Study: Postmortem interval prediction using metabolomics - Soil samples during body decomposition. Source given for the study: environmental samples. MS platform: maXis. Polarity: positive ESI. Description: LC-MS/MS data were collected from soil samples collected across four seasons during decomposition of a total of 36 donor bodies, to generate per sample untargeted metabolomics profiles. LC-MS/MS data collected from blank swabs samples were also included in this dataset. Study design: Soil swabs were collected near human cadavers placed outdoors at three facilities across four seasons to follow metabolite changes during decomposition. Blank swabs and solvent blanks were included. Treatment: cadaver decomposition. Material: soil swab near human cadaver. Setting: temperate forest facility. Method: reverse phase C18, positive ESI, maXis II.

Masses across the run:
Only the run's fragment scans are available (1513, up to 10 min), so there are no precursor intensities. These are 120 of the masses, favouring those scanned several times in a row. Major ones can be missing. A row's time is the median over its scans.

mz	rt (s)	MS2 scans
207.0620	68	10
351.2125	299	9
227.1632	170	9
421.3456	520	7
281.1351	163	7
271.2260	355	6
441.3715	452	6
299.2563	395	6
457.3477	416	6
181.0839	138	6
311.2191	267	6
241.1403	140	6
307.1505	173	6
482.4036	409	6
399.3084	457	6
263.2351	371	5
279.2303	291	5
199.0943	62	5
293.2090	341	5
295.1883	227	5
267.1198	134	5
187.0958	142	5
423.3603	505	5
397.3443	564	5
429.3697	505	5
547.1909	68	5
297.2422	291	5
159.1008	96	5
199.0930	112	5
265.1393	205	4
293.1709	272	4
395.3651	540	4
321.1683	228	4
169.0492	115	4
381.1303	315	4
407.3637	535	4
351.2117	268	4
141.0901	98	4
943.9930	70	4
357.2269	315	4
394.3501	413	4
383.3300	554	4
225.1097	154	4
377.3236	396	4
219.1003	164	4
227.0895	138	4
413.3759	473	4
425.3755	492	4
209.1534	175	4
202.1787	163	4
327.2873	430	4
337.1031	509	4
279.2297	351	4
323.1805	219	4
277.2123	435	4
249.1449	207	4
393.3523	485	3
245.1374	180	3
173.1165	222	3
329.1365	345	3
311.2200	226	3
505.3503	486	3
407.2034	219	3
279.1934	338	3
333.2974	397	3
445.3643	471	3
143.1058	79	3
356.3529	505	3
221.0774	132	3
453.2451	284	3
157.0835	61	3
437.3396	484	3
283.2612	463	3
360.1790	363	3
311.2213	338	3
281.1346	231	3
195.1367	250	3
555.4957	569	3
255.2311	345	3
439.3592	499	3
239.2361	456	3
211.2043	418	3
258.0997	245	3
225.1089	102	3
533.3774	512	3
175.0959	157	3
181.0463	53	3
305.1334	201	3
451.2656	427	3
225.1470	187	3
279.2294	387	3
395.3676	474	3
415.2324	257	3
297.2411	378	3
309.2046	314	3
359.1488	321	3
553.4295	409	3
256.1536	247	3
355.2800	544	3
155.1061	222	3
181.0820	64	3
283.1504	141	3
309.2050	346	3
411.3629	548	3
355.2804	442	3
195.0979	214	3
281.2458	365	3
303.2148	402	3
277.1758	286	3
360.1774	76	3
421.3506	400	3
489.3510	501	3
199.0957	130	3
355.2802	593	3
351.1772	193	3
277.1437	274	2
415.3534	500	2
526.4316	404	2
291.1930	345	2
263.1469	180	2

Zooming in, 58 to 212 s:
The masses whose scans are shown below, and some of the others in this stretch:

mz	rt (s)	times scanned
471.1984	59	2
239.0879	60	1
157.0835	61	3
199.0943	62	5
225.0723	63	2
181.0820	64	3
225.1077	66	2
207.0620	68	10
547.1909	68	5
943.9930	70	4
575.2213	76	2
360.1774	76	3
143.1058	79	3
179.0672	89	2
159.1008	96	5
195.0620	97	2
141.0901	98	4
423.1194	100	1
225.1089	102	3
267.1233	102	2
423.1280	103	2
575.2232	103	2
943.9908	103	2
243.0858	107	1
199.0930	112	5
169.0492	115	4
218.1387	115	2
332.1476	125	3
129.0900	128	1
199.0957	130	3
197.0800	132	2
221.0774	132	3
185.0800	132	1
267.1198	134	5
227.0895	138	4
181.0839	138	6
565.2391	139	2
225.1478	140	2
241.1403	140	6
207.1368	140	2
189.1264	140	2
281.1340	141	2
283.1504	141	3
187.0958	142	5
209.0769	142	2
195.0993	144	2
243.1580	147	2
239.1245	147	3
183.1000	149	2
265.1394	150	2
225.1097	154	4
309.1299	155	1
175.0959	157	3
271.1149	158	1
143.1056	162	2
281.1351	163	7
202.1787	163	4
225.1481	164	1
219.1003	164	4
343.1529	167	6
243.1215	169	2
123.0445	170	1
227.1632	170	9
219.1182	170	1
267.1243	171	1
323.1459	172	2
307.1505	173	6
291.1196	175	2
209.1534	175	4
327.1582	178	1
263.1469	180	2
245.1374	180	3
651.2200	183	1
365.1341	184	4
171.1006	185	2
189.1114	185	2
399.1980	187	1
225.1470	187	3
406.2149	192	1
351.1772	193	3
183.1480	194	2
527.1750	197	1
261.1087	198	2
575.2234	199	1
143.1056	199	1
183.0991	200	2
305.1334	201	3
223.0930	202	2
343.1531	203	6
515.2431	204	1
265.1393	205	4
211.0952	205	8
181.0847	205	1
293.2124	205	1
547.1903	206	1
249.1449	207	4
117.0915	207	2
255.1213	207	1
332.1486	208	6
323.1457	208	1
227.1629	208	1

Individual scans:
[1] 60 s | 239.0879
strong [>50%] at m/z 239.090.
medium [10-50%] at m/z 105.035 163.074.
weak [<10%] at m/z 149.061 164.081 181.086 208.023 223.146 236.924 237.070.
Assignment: Formula candidates: C12H15O5+, score 0.14. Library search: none.

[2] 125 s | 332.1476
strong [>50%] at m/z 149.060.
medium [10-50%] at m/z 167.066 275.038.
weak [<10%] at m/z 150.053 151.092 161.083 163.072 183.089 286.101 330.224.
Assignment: The ion is C18H22NO5+. Confidence 0.93.
Assigned peaks:
149.060: C9H9O2+

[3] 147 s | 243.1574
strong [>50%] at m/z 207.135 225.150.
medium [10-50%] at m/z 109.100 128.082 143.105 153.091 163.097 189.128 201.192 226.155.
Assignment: Tentative composition C13H23O4+. This scan alone may not settle the call. Confidence 0.83.
Assigned peaks:
225.150: C13H21O3+ loss of H2O
207.135: C13H19O2+ loss of 2 H2O
189.128: C13H17O+ loss of 3 H2O
163.097: C7H15O4+ loss of C6H8
153.091: C9H13O2+ loss of C4H10O2
143.105: C8H15O2+
109.100: C8H13+

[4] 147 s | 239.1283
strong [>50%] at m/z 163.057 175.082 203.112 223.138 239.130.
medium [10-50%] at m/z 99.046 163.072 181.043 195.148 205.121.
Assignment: Tentative composition C13H19O4+. This scan alone may not settle the call. Much of the strong signal is not assigned to this ion.

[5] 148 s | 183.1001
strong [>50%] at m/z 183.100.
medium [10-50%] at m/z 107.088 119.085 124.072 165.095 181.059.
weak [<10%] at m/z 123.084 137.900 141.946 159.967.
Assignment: Tentative composition C10H15O3+. This scan alone may not settle the call.

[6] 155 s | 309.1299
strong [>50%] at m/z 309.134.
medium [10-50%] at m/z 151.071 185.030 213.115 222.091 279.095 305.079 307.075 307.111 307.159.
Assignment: Formula: undetermined. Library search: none.

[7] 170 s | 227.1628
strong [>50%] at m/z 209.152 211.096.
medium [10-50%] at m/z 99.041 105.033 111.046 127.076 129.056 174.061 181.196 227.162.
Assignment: Tentative composition C13H23O3+. Much of the strong signal is not assigned to this ion.

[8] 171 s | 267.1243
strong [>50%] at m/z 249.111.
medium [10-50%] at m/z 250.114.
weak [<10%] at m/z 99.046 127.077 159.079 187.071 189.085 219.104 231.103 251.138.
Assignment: C14H19O5+; most likely C14H18O5 as [M+H]+. No structure assigned. Confidence 0.94.
Assigned peaks:
249.111: C14H17O4+ loss of H2O
231.103: C14H15O3+ loss of 2 H2O
159.079: C11H11O+
99.046: C5H7O2+

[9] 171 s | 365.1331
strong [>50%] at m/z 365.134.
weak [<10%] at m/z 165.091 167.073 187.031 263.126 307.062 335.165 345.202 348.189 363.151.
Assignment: Tentative composition C20H22NaO5+. Another ion of the same compound would help confirm this.

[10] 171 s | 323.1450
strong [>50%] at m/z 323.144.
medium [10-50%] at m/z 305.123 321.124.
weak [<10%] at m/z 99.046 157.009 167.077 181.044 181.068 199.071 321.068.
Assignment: Small ions: 99.046 C5H7O2+. Formula: undetermined. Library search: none.

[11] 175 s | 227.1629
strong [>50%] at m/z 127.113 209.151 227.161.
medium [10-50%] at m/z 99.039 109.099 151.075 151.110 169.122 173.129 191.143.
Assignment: C13H23O3+; most likely C13H22O3 as [M+H]+. No structure assigned. Confidence 0.90.
Assigned peaks:
209.151: C13H21O2+ loss of H2O
191.143: C13H19O+ loss of 2 H2O
169.122: C10H17O2+ loss of C3H6O
151.110: C10H15O+ loss of C3H8O2
127.113: C8H15O+

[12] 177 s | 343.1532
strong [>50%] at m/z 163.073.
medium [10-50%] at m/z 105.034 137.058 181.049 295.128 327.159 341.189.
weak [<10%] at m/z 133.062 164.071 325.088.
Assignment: C20H23O5+; most likely C20H22O5 as [M+H]+. No structure assigned. Confidence 0.90.
Chance of each structure for C20H22O5 [M+H]+:
Di(propylene glycol) dibenzoate, CC(COCC(C)OC(=O)c1ccccc1)OC(=O)c1ccccc1 0.21
none of these 0.79
Assigned peaks:
181.049: C9H9O4+
163.073: C10H11O2+
137.058: C8H9O2+
105.034: C7H5O+

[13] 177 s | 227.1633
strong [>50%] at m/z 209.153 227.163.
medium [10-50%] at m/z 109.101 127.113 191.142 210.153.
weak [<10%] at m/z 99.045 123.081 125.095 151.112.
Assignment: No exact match. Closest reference: delta-Decalactone, CCCCCC1CCCC(=O)O1 ([M+H]+ 171.1380), shifted by +56.0262 (+C3H4O). So [M+H]+ of C13H22O3. Treat the relationship as a lead only.
Assigned peaks:
227.163: C13H23O3+ precursor
209.153: C13H21O2+ loss of H2O
191.142: C13H19O+ loss of 2 H2O
151.112: C10H15O+ loss of C3H8O2
109.101: C8H13+

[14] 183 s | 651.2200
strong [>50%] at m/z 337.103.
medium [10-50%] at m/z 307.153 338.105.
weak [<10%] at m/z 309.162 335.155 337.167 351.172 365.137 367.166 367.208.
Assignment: Likely Diethylene glycol dibenzoate, O=C(OCCOCCOC(=O)c1ccccc1)c1ccccc1 (C18H18O5, [2M+Na]+). Another ion of the same compound would help confirm this. Confidence 0.76.

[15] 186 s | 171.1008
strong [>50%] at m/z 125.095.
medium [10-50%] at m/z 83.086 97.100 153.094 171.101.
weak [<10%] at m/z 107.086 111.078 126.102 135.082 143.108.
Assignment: The ion is C9H15O3+. Confidence 0.98.
Assigned peaks:
171.101: C9H15O3+ precursor
143.108: C8H15O2+ loss of CO
125.095: C8H13O+ loss of CH2O2
107.086: C8H11+ loss of CH2O2 + H2O
97.100: C7H13+ loss of C2H2O3
83.086: C6H11+ loss of C3H4O3

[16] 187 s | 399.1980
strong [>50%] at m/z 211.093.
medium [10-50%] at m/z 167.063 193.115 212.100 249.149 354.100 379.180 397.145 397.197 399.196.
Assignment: Tentative composition C18H32NaO8+. Another ion of the same compound would help confirm this. Much of the strong signal is not assigned to this ion.

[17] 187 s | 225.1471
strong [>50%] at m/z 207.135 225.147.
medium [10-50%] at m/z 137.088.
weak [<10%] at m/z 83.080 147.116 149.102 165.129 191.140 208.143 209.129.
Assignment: C13H21O3+; most likely C13H20O3 as [M+H]+. No structure assigned. This scan alone may not settle the call. Confidence 0.77.
Assigned peaks:
225.147: C13H21O3+ precursor
207.135: C13H19O2+ loss of H2O
165.129: C11H17O+ loss of C2H4O2
147.116: C11H15+ loss of C2H6O3

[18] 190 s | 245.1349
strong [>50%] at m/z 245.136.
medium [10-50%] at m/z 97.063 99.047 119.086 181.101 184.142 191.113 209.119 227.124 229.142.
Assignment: Tentative composition C12H21O5+. This scan alone may not settle the call.

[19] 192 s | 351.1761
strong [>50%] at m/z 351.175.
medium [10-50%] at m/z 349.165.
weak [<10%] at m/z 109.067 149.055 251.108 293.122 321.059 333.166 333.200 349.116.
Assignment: Precursor loses H2O to 333.166. Small ions: 109.067 C7H9O+. Formula: undetermined. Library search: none.

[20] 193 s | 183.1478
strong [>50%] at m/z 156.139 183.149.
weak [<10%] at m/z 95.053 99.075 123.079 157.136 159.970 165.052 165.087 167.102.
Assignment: C10H19N2O+; most likely C10H18N2O as [M+H]+. No structure assigned. This scan alone may not settle the call. Confidence 0.91.
Assigned peaks:
183.149: C10H19N2O+ precursor
156.139: C9H18NO+ loss of HCN
123.079: C8H11O+ loss of C2H8N2

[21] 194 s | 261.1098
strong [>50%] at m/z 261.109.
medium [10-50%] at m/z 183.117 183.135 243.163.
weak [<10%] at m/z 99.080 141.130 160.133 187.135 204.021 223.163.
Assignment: The ion is C13H18NaO4+. Another ion of the same compound would help confirm this.

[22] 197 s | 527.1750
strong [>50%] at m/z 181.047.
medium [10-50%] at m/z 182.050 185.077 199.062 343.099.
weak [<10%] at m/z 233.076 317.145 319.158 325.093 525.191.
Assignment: Tentative composition C24H31O13+. This scan alone may not settle the call. Much of the strong signal is not assigned to this ion.

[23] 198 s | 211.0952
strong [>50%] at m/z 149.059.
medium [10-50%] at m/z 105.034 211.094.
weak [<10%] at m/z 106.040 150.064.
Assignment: Likely 2-(2-Hydroxyethoxy)ethyl benzoate, O=C(OCCOCCO)c1ccccc1 (C11H14O4, [M+H]+). Confidence 0.76. Class: Benzene and substituted derivatives.
Chance of each structure for C11H14O4 [M+H]+:
2-(2-Hydroxyethoxy)ethyl benzoate, O=C(OCCOCCO)c1ccccc1 0.76
none of these 0.24
Assigned peaks:
211.094: C11H15O4+ precursor
149.059: C9H9O2+ (*CCOC(=O)c1ccccc1)
105.034: C7H5O+ benzoyl

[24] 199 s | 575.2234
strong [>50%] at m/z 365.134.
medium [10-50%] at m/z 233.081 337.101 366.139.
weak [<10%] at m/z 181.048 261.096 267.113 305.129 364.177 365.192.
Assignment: C31H36NaO9+; most likely C31H36O9 as [M+Na]+. No structure assigned. This scan alone may not settle the call. Confidence 0.74.
Assigned peaks:
365.134: C20H22NaO5+
337.101: C18H18NaO5+

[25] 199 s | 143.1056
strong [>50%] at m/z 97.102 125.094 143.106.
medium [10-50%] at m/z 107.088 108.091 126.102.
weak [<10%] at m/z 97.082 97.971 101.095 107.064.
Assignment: The ion is C8H15O2+. This scan alone may not settle the call.

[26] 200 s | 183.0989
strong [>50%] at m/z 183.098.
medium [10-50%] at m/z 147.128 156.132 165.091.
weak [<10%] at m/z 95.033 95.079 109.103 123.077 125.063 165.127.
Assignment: The ion is C6H11N6O+. This scan alone may not settle the call.

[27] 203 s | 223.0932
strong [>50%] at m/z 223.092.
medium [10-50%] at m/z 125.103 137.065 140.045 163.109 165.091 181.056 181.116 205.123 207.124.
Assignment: Tentative composition C10H16NaO4+. Another ion of the same compound would help confirm this.

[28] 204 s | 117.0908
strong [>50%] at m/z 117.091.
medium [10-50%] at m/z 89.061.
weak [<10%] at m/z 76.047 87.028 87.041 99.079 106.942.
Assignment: The ion is C6H13O2+. This scan alone may not settle the call.

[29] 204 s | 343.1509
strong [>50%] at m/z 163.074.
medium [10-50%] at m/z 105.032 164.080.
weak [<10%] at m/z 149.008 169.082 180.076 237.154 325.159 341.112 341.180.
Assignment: [M+H]+ of C20H22O5; best candidate, uncertain: Di(propylene glycol) dibenzoate, CC(COCC(C)OC(=O)c1ccccc1)OC(=O)c1ccccc1. Confidence 0.63.
Chance of each structure for C20H22O5 [M+H]+:
Di(propylene glycol) dibenzoate, CC(COCC(C)OC(=O)c1ccccc1)OC(=O)c1ccccc1 0.63
2-(2-benzoyloxypropoxy)propyl benzoate, CC(COC(=O)c1ccccc1)OCC(C)OC(=O)c1ccccc1 0.08
3-(3-benzoyloxypropoxy)propyl benzoate, O=C(OCCCOCCCOC(=O)c1ccccc1)c1ccccc1 0.06
none of these 0.23
Assigned peaks:
163.074: C10H11O2+
105.032: C7H5O+

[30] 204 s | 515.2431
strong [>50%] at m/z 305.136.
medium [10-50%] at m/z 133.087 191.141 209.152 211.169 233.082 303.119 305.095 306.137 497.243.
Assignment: Tentative composition C25H39O11+. This scan alone may not settle the call. Confidence 0.89.
Chance of each structure for C25H38O11 [M+H]+:
CC1=CC(=O)CC(C)(C)C1C=CC(C)OC1OC(CO)C(O)C(OC(=O)CC(C)(O)CC(=O)O)C1O (in silico) 0.07
CC1=CC(=O)CC(C)(C)C1C=CC(C)OC1OC(COC(=O)CC(C)(O)CC(=O)O)C(O)C(O)C1O (in silico) 0.05
none of these 0.88
Assigned peaks:
497.243: C25H37O10+ loss of H2O
305.136: C17H21O5+
233.082: C13H13O4+
211.169: C13H23O2+
209.152: C13H21O2+
191.141: C13H19O+
133.087: C6H13O3+

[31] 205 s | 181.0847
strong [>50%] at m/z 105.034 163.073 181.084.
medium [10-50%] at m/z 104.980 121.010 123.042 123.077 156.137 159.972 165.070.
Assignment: C10H13O3+; most likely C10H12O3 as [M+H]+. No structure assigned. This scan alone may not settle the call. Confidence 0.92.
Chance of each structure for C10H12O3 [M+H]+:
3-hydroxypropyl benzoate, O=C(OCCCO)c1ccccc1 0.38
2-hydroxypropyl benzoate, CC(O)COC(=O)c1ccccc1 0.11
2-phenyl-1,3-dioxan-2-ol, OC1(c2ccccc2)OCCCO1 0.05
none of these 0.46
Assigned peaks:
181.084: C10H13O3+ precursor
163.073: C10H11O2+ loss of H2O
123.042: C7H7O2+ loss of C3H6O
105.034: C7H5O+ loss of C3H8O2

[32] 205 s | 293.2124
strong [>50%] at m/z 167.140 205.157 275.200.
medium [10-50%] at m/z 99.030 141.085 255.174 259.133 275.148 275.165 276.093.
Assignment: Formula: undetermined. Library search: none.

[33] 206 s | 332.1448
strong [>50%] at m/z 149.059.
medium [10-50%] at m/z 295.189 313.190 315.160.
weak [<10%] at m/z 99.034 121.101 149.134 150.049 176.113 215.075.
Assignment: Tentative composition C18H22NO5+. This scan alone may not settle the call. Confidence 0.77.
Assigned peaks:
149.134: C11H17+
149.059: C9H9O2+
121.101: C9H13+

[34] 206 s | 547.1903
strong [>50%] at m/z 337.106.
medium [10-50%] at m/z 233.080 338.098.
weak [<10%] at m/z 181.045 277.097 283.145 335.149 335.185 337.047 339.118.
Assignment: Formula candidates: C26H31N2O11+, score 0.09. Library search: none.

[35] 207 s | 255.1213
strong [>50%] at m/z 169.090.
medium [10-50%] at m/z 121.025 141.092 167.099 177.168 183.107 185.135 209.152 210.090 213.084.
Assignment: Tentative composition C13H19O5+. This scan alone may not settle the call. Much of the strong signal is not assigned to this ion.

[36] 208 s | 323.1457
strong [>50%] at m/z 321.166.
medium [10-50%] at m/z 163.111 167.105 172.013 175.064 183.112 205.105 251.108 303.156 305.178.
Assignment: Formula: undetermined. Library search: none.

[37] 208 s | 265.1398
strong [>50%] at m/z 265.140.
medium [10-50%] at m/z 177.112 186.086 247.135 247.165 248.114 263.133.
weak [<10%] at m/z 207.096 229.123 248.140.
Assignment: Precursor loses NH3 to 248.114. Formula: undetermined. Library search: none.

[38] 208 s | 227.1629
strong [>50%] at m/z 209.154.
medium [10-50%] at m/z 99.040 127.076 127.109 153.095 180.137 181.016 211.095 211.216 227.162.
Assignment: Tentative composition C13H23O3+.

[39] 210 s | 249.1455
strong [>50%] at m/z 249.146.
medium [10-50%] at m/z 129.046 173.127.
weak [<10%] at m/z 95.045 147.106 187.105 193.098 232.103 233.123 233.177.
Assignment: Tentative composition C13H22NaO3+. Another ion of the same compound would help confirm this.

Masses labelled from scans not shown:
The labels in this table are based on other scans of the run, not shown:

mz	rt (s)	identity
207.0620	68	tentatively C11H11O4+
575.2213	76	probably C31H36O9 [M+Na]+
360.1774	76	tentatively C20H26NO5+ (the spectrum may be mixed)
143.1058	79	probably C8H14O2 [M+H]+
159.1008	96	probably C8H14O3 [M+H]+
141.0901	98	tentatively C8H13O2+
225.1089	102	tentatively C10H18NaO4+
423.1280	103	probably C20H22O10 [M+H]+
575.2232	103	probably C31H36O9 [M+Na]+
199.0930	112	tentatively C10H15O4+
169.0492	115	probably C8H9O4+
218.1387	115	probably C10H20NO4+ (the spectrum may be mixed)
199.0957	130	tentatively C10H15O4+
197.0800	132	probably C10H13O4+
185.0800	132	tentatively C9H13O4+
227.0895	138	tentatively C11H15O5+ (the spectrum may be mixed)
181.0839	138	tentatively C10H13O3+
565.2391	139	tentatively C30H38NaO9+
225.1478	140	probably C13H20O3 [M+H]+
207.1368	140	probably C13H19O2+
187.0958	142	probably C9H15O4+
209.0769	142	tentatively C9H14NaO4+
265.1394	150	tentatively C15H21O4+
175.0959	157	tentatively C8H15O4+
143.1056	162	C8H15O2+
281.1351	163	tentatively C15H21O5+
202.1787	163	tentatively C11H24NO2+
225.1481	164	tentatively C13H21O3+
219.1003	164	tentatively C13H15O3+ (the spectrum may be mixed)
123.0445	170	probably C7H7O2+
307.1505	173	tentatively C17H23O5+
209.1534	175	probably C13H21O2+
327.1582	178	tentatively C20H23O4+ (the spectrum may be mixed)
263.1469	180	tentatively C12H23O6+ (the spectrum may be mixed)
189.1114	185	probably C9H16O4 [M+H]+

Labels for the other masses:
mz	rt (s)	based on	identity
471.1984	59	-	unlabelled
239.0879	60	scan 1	unlabelled
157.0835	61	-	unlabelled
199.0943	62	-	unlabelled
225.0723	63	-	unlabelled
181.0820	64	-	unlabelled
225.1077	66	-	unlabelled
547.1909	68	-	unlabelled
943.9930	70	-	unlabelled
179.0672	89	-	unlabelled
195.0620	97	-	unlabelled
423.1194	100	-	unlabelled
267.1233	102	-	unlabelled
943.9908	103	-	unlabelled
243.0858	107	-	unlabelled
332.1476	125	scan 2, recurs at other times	C18H22NO5+ (perhaps background, or a peak's tail)
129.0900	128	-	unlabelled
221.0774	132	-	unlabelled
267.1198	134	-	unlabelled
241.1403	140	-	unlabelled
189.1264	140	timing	probably [M+H-2H2O]+ of the molecule that gives 225.1478 (C13H20O3)
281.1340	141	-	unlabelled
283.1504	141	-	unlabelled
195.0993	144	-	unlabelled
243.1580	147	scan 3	tentatively C13H23O4+
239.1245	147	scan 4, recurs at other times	tentatively C13H19O4+ (the spectrum may be mixed) (perhaps background, or a peak's tail)
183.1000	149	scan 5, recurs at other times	tentatively C10H15O3+ (perhaps background, or a peak's tail)
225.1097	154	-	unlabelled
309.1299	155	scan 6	unlabelled
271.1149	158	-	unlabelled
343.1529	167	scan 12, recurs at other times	probably C20H22O5 [M+H]+ (perhaps background, or a peak's tail)
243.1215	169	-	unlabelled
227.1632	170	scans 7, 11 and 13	probably C13H22O3 [M+H]+
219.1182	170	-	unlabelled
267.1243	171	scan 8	probably C14H18O5 [M+H]+
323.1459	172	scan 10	unlabelled
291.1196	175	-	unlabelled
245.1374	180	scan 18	tentatively C12H21O5+
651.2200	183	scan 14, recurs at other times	likely Diethylene glycol dibenzoate, C18H18O5 [2M+Na]+, usually a lab contaminant (perhaps background, or a peak's tail)
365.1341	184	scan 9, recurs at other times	tentatively C20H22NaO5+ (perhaps background, or a peak's tail)
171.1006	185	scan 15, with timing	probably [M+H-H2O]+ of the molecule that gives 189.1114 (C9H16O4)
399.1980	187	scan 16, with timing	probably [2M+Na]+ of the molecule that gives 189.1114 (C9H16O4)
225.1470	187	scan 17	probably C13H20O3 [M+H]+
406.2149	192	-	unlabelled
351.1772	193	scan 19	unlabelled
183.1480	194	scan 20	probably C10H18N2O [M+H]+
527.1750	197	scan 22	tentatively C24H31O13+ (the spectrum may be mixed)
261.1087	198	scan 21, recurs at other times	probably C13H18NaO4+ (perhaps background, or a peak's tail)
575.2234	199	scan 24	probably C31H36O9 [M+Na]+
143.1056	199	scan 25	probably C8H15O2+
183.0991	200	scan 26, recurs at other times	probably C6H11N6O+ (perhaps background, or a peak's tail)
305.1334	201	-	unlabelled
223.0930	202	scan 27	tentatively C10H16NaO4+
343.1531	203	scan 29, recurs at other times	tentatively Di(propylene glycol) dibenzoate, C20H22O5 [M+H]+, usually a lab contaminant (perhaps background, or a peak's tail)
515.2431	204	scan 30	tentatively C25H39O11+
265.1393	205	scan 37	unlabelled
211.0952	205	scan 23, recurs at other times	likely 2-(2-Hydroxyethoxy)ethyl benzoate, C11H14O4 [M+H]+, usually a lab contaminant (perhaps background, or a peak's tail)
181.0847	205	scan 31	probably C10H12O3 [M+H]+
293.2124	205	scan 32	unlabelled
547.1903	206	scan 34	unlabelled
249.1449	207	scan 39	tentatively C13H22NaO3+
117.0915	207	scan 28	probably C6H13O2+
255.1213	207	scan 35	tentatively C13H19O5+ (the spectrum may be mixed)
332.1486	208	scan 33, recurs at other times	tentatively C18H22NO5+ (perhaps background, or a peak's tail)
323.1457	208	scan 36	unlabelled
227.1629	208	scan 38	tentatively C13H23O3+

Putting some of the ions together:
- At 140 s, 2 masses probably come from one molecule, C13H20O3: 225.1478 [M+H]+ and 189.1264 [M+H-2H2O]+.
- At 185 s, 3 masses probably come from one molecule, C9H16O4: 189.1114 [M+H]+, 171.1006 [M+H-H2O]+ and 399.1980 [2M+Na]+.